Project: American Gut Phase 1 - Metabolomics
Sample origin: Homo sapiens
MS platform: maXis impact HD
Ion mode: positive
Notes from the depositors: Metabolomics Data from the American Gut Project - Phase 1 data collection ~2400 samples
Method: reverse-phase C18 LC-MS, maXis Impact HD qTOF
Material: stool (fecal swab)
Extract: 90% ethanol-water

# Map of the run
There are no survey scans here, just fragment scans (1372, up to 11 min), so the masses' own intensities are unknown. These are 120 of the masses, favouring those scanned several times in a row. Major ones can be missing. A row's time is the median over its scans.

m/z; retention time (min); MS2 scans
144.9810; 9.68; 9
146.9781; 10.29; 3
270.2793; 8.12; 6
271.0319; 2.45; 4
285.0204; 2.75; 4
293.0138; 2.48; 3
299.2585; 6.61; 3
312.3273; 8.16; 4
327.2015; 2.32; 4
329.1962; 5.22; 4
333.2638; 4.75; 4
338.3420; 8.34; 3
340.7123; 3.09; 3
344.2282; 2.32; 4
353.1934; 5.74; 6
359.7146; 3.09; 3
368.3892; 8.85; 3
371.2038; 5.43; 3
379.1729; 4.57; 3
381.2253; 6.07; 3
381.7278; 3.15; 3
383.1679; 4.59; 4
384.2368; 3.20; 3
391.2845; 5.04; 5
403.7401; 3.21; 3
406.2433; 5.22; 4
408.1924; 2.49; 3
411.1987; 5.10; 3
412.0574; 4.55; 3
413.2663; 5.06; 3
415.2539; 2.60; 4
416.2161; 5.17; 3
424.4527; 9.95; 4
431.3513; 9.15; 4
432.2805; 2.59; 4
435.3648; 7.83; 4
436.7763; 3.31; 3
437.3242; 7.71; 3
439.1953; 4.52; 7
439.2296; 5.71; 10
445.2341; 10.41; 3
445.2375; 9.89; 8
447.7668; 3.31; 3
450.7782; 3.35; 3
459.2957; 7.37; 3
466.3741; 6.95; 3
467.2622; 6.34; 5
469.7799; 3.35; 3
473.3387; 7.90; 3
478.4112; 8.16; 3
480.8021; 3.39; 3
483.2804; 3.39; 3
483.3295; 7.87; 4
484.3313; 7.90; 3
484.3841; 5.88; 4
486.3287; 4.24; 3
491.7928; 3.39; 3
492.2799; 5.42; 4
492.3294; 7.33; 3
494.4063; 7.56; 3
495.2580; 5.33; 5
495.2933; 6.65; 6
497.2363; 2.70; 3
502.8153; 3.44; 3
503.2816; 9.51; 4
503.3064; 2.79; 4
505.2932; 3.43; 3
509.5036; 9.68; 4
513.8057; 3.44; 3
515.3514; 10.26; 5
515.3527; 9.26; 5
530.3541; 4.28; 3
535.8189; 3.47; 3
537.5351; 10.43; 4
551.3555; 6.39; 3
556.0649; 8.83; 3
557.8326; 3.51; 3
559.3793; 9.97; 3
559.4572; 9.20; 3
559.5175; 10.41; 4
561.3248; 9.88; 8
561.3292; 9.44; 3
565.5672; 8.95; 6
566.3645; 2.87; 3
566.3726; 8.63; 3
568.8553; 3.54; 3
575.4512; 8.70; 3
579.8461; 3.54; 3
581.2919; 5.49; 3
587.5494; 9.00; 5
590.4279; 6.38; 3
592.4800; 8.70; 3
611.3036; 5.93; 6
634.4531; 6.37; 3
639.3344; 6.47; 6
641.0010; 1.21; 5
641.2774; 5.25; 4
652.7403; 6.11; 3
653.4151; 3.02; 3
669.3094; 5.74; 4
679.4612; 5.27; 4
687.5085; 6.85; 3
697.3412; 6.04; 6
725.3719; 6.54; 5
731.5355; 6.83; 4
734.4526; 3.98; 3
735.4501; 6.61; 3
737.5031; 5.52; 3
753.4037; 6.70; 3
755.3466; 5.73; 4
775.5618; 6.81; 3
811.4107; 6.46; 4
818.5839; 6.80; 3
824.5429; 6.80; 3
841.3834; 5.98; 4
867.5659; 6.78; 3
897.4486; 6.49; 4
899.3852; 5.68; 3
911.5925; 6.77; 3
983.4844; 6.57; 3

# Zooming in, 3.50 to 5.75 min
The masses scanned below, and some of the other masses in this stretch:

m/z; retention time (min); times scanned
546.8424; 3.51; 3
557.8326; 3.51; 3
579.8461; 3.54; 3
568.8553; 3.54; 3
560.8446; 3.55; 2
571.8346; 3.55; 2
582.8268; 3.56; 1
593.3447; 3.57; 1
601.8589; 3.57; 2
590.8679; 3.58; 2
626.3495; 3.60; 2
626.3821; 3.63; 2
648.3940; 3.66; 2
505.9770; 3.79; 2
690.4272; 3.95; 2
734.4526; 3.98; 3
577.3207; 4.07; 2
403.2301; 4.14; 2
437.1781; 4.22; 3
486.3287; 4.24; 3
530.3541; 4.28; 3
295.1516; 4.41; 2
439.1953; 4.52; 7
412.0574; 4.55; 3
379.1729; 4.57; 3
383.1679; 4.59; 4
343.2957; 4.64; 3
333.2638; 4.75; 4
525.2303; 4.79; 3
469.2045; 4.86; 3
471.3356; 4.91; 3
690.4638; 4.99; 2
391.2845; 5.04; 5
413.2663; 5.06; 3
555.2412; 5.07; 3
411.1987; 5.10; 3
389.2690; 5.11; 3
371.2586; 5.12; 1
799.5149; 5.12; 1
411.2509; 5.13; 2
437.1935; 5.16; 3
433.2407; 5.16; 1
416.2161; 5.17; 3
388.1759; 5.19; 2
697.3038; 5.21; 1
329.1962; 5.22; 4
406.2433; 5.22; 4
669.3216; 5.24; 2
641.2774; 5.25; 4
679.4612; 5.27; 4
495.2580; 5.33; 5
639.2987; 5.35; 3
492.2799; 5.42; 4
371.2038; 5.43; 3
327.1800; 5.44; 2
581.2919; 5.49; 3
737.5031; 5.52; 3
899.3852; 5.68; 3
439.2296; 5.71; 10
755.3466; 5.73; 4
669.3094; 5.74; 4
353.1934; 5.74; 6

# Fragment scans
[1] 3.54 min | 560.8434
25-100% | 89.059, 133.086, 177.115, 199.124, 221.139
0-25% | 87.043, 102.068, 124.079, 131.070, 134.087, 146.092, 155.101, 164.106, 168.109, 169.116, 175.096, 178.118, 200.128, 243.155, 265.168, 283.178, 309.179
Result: By mass alone: 146.092 C5H12N3O2+, 89.059 C4H9O2+, 87.043 C4H7O2+. Often a marker: 89.059 (polyethylene glycol unit); isomers are possible. No formula scored well. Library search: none.

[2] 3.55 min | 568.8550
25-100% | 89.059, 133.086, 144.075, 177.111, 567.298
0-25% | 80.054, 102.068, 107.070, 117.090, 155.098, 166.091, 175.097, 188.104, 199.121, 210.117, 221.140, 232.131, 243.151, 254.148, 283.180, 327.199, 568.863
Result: By mass alone: 133.086 C6H13O3+, 107.070 C4H11O3+, 89.059 C4H9O2+. Often a marker: 133.086 (polyethylene glycol unit), 89.059 (polyethylene glycol unit); isomers are possible. No formula scored well. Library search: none.

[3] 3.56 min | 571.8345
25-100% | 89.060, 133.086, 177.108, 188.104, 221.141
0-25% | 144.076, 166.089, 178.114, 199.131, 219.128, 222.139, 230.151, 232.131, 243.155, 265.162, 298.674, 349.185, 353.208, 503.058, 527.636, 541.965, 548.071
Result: By mass alone: 144.076 C5H10N3O2+, 133.086 C6H13O3+, 89.060 C4H9O2+. Often a marker: 133.086 (polyethylene glycol unit), 89.060 (polyethylene glycol unit); isomers are possible. No formula scored well. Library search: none.

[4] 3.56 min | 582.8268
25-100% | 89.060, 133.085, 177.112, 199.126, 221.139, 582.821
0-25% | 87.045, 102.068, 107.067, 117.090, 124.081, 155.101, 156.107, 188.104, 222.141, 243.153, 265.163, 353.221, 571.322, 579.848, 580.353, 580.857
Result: By mass alone: 89.060 C4H9O2+, 87.045 C4H7O2+. Often a marker: 89.060 (polyethylene glycol unit); isomers are possible. No formula scored well. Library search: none.

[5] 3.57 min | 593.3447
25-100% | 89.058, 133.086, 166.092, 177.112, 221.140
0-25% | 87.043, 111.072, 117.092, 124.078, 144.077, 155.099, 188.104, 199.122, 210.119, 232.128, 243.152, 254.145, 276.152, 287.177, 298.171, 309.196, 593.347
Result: By mass alone: 133.086 C6H13O3+, 87.043 C4H7O2+. Often a marker: 133.086 (polyethylene glycol unit); isomers are possible. No formula scored well. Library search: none.

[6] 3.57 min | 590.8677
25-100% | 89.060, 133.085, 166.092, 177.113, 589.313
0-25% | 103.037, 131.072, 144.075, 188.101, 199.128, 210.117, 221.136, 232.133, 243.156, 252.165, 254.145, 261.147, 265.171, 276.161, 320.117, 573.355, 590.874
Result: By mass alone: 89.060 C4H9O2+. Often a marker: 89.060 (polyethylene glycol unit); isomers are possible. No formula scored well. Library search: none.

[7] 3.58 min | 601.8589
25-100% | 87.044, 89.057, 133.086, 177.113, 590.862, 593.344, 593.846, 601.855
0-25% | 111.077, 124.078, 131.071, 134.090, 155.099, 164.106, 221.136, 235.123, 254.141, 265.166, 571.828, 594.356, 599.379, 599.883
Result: By mass alone: 133.086 C6H13O3+, 131.071 C6H11O3+, 87.044 C4H7O2+. Often a marker: 133.086 (polyethylene glycol unit); isomers are possible. No formula scored well. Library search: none.

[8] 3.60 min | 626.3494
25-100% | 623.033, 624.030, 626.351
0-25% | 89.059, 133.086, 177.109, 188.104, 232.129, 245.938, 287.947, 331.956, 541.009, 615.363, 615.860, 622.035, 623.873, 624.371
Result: Tentative composition C30H53NNaO11+. This ion alone may not settle the call. Much of the strong signal is not assigned to this ion.

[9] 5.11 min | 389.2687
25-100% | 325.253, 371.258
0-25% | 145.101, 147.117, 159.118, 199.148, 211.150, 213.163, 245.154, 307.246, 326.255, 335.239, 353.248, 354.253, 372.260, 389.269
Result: Mass differences fit H2O to 371.258, 2 H2O to 353.248, CH2O2 + H2O to 325.253. Peaks explained: 371.258 C24H35O3+, 353.248 C24H33O2+, 325.253 C23H33O+. Tentatively 3,12-Diketocholanic acid, CC(CCC(=O)O)C1CCC2C3CCC4CC(=O)CCC4(C)C3CC(=O)C12C or a related isomer (C24H36O4, [M+H]+). Confidence 0.51. Class: Steroids and steroid derivatives.
Candidates for C24H36O4 [M+H]+, with the chance of each: 3,12-Diketocholanic acid, CC(CCC(=O)O)C1CCC2C3CCC4CC(=O)CCC4(C)C3CC(=O)C12C (32%); 7,12-Dioxo-5beta-cholan-24-oic acid, CC(CCC(=O)O)C1CCC2C3C(=O)CC4CCCCC4(C)C3CC(=O)C12C (5%); not listed (63%)

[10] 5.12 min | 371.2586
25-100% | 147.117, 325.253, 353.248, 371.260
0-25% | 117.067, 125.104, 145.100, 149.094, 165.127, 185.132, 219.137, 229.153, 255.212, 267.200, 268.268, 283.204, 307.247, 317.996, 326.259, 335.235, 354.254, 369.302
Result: Elutes with scan 9, and together they fit one molecule, C24H36O4, as [M+H]+ there and [M+H-H2O]+ here. From this scan alone: Mass differences fit H2O to 353.248, CH2O2 to 325.253. Tentative formulas, best first: C24H35O3+ 0.94. If C24H35O3+: peaks explained: 353.248 C24H33O2+, 325.253 C23H33O+, 147.117 C11H15+. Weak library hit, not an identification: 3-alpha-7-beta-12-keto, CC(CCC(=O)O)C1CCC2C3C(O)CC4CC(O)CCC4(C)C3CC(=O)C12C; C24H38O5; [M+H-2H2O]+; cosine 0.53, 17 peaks.

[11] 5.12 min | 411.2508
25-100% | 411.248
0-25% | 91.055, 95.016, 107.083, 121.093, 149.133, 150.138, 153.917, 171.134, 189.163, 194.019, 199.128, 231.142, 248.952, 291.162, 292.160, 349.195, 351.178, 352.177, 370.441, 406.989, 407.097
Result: Appears at about the same time as scan 9, and the two masses fit one molecule, C24H36O4, as [M+H]+ there and [M+Na]+ here. That would make the ion C24H36NaO4+.

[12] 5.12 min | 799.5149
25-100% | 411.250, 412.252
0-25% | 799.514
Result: Appears at about the same time as scan 9, and the two masses fit one molecule, C24H36O4, as [M+H]+ there and [2M+Na]+ here. The ion is then C48H72NaO8+.

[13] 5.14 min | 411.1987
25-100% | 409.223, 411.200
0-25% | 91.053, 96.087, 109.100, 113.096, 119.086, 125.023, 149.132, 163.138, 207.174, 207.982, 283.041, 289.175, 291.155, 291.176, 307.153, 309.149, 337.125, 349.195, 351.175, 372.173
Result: Tentative composition C19H32NaO8+.

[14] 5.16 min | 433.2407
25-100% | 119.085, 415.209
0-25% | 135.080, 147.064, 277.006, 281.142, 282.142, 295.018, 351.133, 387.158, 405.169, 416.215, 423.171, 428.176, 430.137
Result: By mass alone: 135.080 C9H11O+, 119.085 C9H11+. No formula scored well. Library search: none.

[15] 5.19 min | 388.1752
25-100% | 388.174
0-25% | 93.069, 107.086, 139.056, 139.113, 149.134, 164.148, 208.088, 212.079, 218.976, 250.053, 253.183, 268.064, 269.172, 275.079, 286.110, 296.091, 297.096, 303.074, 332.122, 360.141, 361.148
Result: Tentative composition C21H26NO6+.

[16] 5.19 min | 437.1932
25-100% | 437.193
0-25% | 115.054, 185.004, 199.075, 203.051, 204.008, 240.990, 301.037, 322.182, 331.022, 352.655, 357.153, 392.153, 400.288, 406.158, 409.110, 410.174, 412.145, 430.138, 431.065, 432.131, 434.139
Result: Tentative composition C24H30NaO6+. This scan alone may not settle the call.

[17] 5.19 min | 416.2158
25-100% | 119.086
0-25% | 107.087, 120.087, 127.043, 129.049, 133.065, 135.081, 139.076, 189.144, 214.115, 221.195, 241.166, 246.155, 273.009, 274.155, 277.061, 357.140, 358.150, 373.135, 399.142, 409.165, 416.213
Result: By mass alone: 135.081 C9H11O+, 119.086 C9H11+. No formula scored well. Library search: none.

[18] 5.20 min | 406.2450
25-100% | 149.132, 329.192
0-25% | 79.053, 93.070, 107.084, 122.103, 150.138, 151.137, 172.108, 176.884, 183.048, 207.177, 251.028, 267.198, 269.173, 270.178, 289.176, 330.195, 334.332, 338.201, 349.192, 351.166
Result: Tentative composition C19H36NO8+. This scan alone may not settle the call. Confidence 0.85.
Candidates for C19H32O8 [M+NH4]+, with the chance of each: icariside B5, CC1=CC(=O)CC(C)(C)C1(O)CCC(C)OC1OC(CO)C(O)C(O)C1O (6%); Rehmaionoside C, CC(=O)C=CC1(O)C(C)(C)CCCC1(C)OC1OC(CO)C(O)C(O)C1O (4%); not listed (90%)

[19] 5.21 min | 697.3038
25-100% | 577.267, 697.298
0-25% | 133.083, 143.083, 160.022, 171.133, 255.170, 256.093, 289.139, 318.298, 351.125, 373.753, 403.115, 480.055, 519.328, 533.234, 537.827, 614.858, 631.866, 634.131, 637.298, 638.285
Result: Tentative composition C32H50NaO15+. This scan alone may not settle the call.

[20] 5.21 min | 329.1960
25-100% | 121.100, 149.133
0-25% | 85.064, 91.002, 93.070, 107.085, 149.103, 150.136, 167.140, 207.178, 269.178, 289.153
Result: Mass differences fit C6H12O6 to 149.133. Composition C17H29O6+; not identified further. This scan alone may not settle the call.

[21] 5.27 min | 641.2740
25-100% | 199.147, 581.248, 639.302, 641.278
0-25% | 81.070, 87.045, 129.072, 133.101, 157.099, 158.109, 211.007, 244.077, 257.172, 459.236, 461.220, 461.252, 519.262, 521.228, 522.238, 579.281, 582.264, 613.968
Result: Tentative composition C29H46NaO14+. This scan alone may not settle the call.

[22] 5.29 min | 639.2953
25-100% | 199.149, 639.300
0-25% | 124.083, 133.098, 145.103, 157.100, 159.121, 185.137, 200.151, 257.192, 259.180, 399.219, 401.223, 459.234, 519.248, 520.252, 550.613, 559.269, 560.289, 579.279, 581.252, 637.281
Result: Mass differences fit C6H12O6 to 459.234. Tentative composition C30H48NaO13+. This scan alone may not settle the call.

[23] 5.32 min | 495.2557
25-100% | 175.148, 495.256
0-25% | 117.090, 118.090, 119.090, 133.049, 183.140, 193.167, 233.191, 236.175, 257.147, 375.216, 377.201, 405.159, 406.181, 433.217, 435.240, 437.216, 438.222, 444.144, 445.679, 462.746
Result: Tentative composition C24H40NaO9+. This scan alone may not settle the call.

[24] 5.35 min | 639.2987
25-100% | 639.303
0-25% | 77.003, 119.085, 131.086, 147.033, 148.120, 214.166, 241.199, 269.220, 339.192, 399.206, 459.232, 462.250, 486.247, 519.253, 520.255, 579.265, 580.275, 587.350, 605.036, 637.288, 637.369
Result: Fragments: 519.253 C33H32FN4O+, 119.085 C9H11+. Formula C35H39FN8OS ([M+H]+), rings plus double bonds: 20. No structure assigned.

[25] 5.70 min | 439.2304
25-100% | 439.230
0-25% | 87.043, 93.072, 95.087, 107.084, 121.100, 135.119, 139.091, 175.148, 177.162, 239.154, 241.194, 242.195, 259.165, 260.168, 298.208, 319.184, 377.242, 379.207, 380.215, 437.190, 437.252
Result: Peaks explained: 379.207 C19H32NaO6+, 259.165 C15H24NaO2+, 241.194 C18H25+, 175.148 C13H19+, 121.100 C9H13+, 87.043 C4H7O2+. C21H36NaO8+; most likely C21H36O8 as [M+Na]+. No structure assigned. Confidence 0.94.

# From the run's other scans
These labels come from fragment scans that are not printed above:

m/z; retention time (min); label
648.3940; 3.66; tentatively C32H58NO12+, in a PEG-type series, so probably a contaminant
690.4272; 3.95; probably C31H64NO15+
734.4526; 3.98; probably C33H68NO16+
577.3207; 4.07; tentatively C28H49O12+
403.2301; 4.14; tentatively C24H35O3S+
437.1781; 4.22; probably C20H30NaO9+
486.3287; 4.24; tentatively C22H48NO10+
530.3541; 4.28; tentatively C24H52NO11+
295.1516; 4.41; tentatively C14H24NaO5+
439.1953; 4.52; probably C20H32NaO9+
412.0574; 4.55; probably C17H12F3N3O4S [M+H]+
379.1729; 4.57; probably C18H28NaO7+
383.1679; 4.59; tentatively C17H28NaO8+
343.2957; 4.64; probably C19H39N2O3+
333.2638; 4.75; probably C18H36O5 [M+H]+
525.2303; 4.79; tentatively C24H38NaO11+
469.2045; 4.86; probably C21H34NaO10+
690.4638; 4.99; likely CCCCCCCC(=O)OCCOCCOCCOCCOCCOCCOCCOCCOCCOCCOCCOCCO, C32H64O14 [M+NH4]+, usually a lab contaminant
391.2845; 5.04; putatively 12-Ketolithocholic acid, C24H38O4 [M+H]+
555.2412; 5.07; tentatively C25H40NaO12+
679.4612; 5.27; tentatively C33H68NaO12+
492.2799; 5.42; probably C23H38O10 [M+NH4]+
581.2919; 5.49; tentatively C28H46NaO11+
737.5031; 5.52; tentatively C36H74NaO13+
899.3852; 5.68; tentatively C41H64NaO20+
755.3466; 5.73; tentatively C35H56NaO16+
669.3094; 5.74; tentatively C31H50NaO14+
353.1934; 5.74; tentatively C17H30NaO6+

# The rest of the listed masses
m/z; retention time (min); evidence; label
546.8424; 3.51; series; likely a PEG-type polymer or detergent, in a series 44.026 Da apart in neutral mass
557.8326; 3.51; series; likely a PEG-type polymer or detergent, in a series 44.026 Da apart in neutral mass
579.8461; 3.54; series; likely a PEG-type polymer or detergent, in a series 44.026 Da apart in neutral mass
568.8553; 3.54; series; likely a PEG-type polymer or detergent, in a series 44.026 Da apart in neutral mass
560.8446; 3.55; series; likely a PEG-type polymer or detergent, in a series 44.026 Da apart in neutral mass
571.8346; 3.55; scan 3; unlabelled
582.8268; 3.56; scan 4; unlabelled
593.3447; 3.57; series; likely a PEG-type polymer or detergent, in a series 44.026 Da apart in neutral mass
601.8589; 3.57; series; likely a PEG-type polymer or detergent, in a series 44.026 Da apart in neutral mass
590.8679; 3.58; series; likely a PEG-type polymer or detergent, in a series 44.026 Da apart in neutral mass
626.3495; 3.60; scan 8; tentatively C30H53NNaO11+ (the spectrum may be mixed)
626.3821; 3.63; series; likely a PEG-type polymer or detergent, in a series 44.026 Da apart in neutral mass
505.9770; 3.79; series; likely a PEG-type polymer or detergent, in a series 44.026 Da apart in neutral mass
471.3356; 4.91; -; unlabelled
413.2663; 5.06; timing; probably [M+Na]+ of the molecule that gives 391.2845 (putatively 12-Ketolithocholic acid)
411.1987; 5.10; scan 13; tentatively C19H32NaO8+
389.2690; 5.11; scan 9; tentatively 3,12-Diketocholanic acid or an isomer, C24H36O4 [M+H]+
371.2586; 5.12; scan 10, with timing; probably [M+H-H2O]+ of the molecule that gives 389.2690 (tentatively 3,12-Diketocholanic acid or an isomer)
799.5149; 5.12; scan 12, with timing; probably [2M+Na]+ of the molecule that gives 389.2690 (tentatively 3,12-Diketocholanic acid or an isomer)
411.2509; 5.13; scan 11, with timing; probably [M+Na]+ of the molecule that gives 389.2690 (tentatively 3,12-Diketocholanic acid or an isomer)
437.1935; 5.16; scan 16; tentatively C24H30NaO6+
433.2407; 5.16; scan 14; unlabelled
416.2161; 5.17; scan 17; unlabelled
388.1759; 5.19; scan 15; tentatively C21H26NO6+
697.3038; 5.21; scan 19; tentatively C32H50NaO15+
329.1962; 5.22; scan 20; probably C17H29O6+
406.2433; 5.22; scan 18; tentatively C19H36NO8+
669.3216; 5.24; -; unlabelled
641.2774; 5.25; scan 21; tentatively C29H46NaO14+
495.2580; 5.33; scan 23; tentatively C24H40NaO9+
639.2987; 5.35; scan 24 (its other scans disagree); probably C35H39FN8OS [M+H]+
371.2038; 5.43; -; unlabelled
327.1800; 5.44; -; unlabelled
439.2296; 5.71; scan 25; probably C21H36O8 [M+Na]+

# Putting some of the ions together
- At 5.04 min, 2 masses probably come from one molecule, putatively 12-Ketolithocholic acid (C24H38O4): 391.2845 [M+H]+ and 413.2663 [M+Na]+.
- At 5.11 min, 4 masses probably come from one molecule, tentatively 3,12-Diketocholanic acid or an isomer (C24H36O4): 389.2690 [M+H]+, 411.2509 [M+Na]+, 371.2586 [M+H-H2O]+ and 799.5149 [2M+Na]+.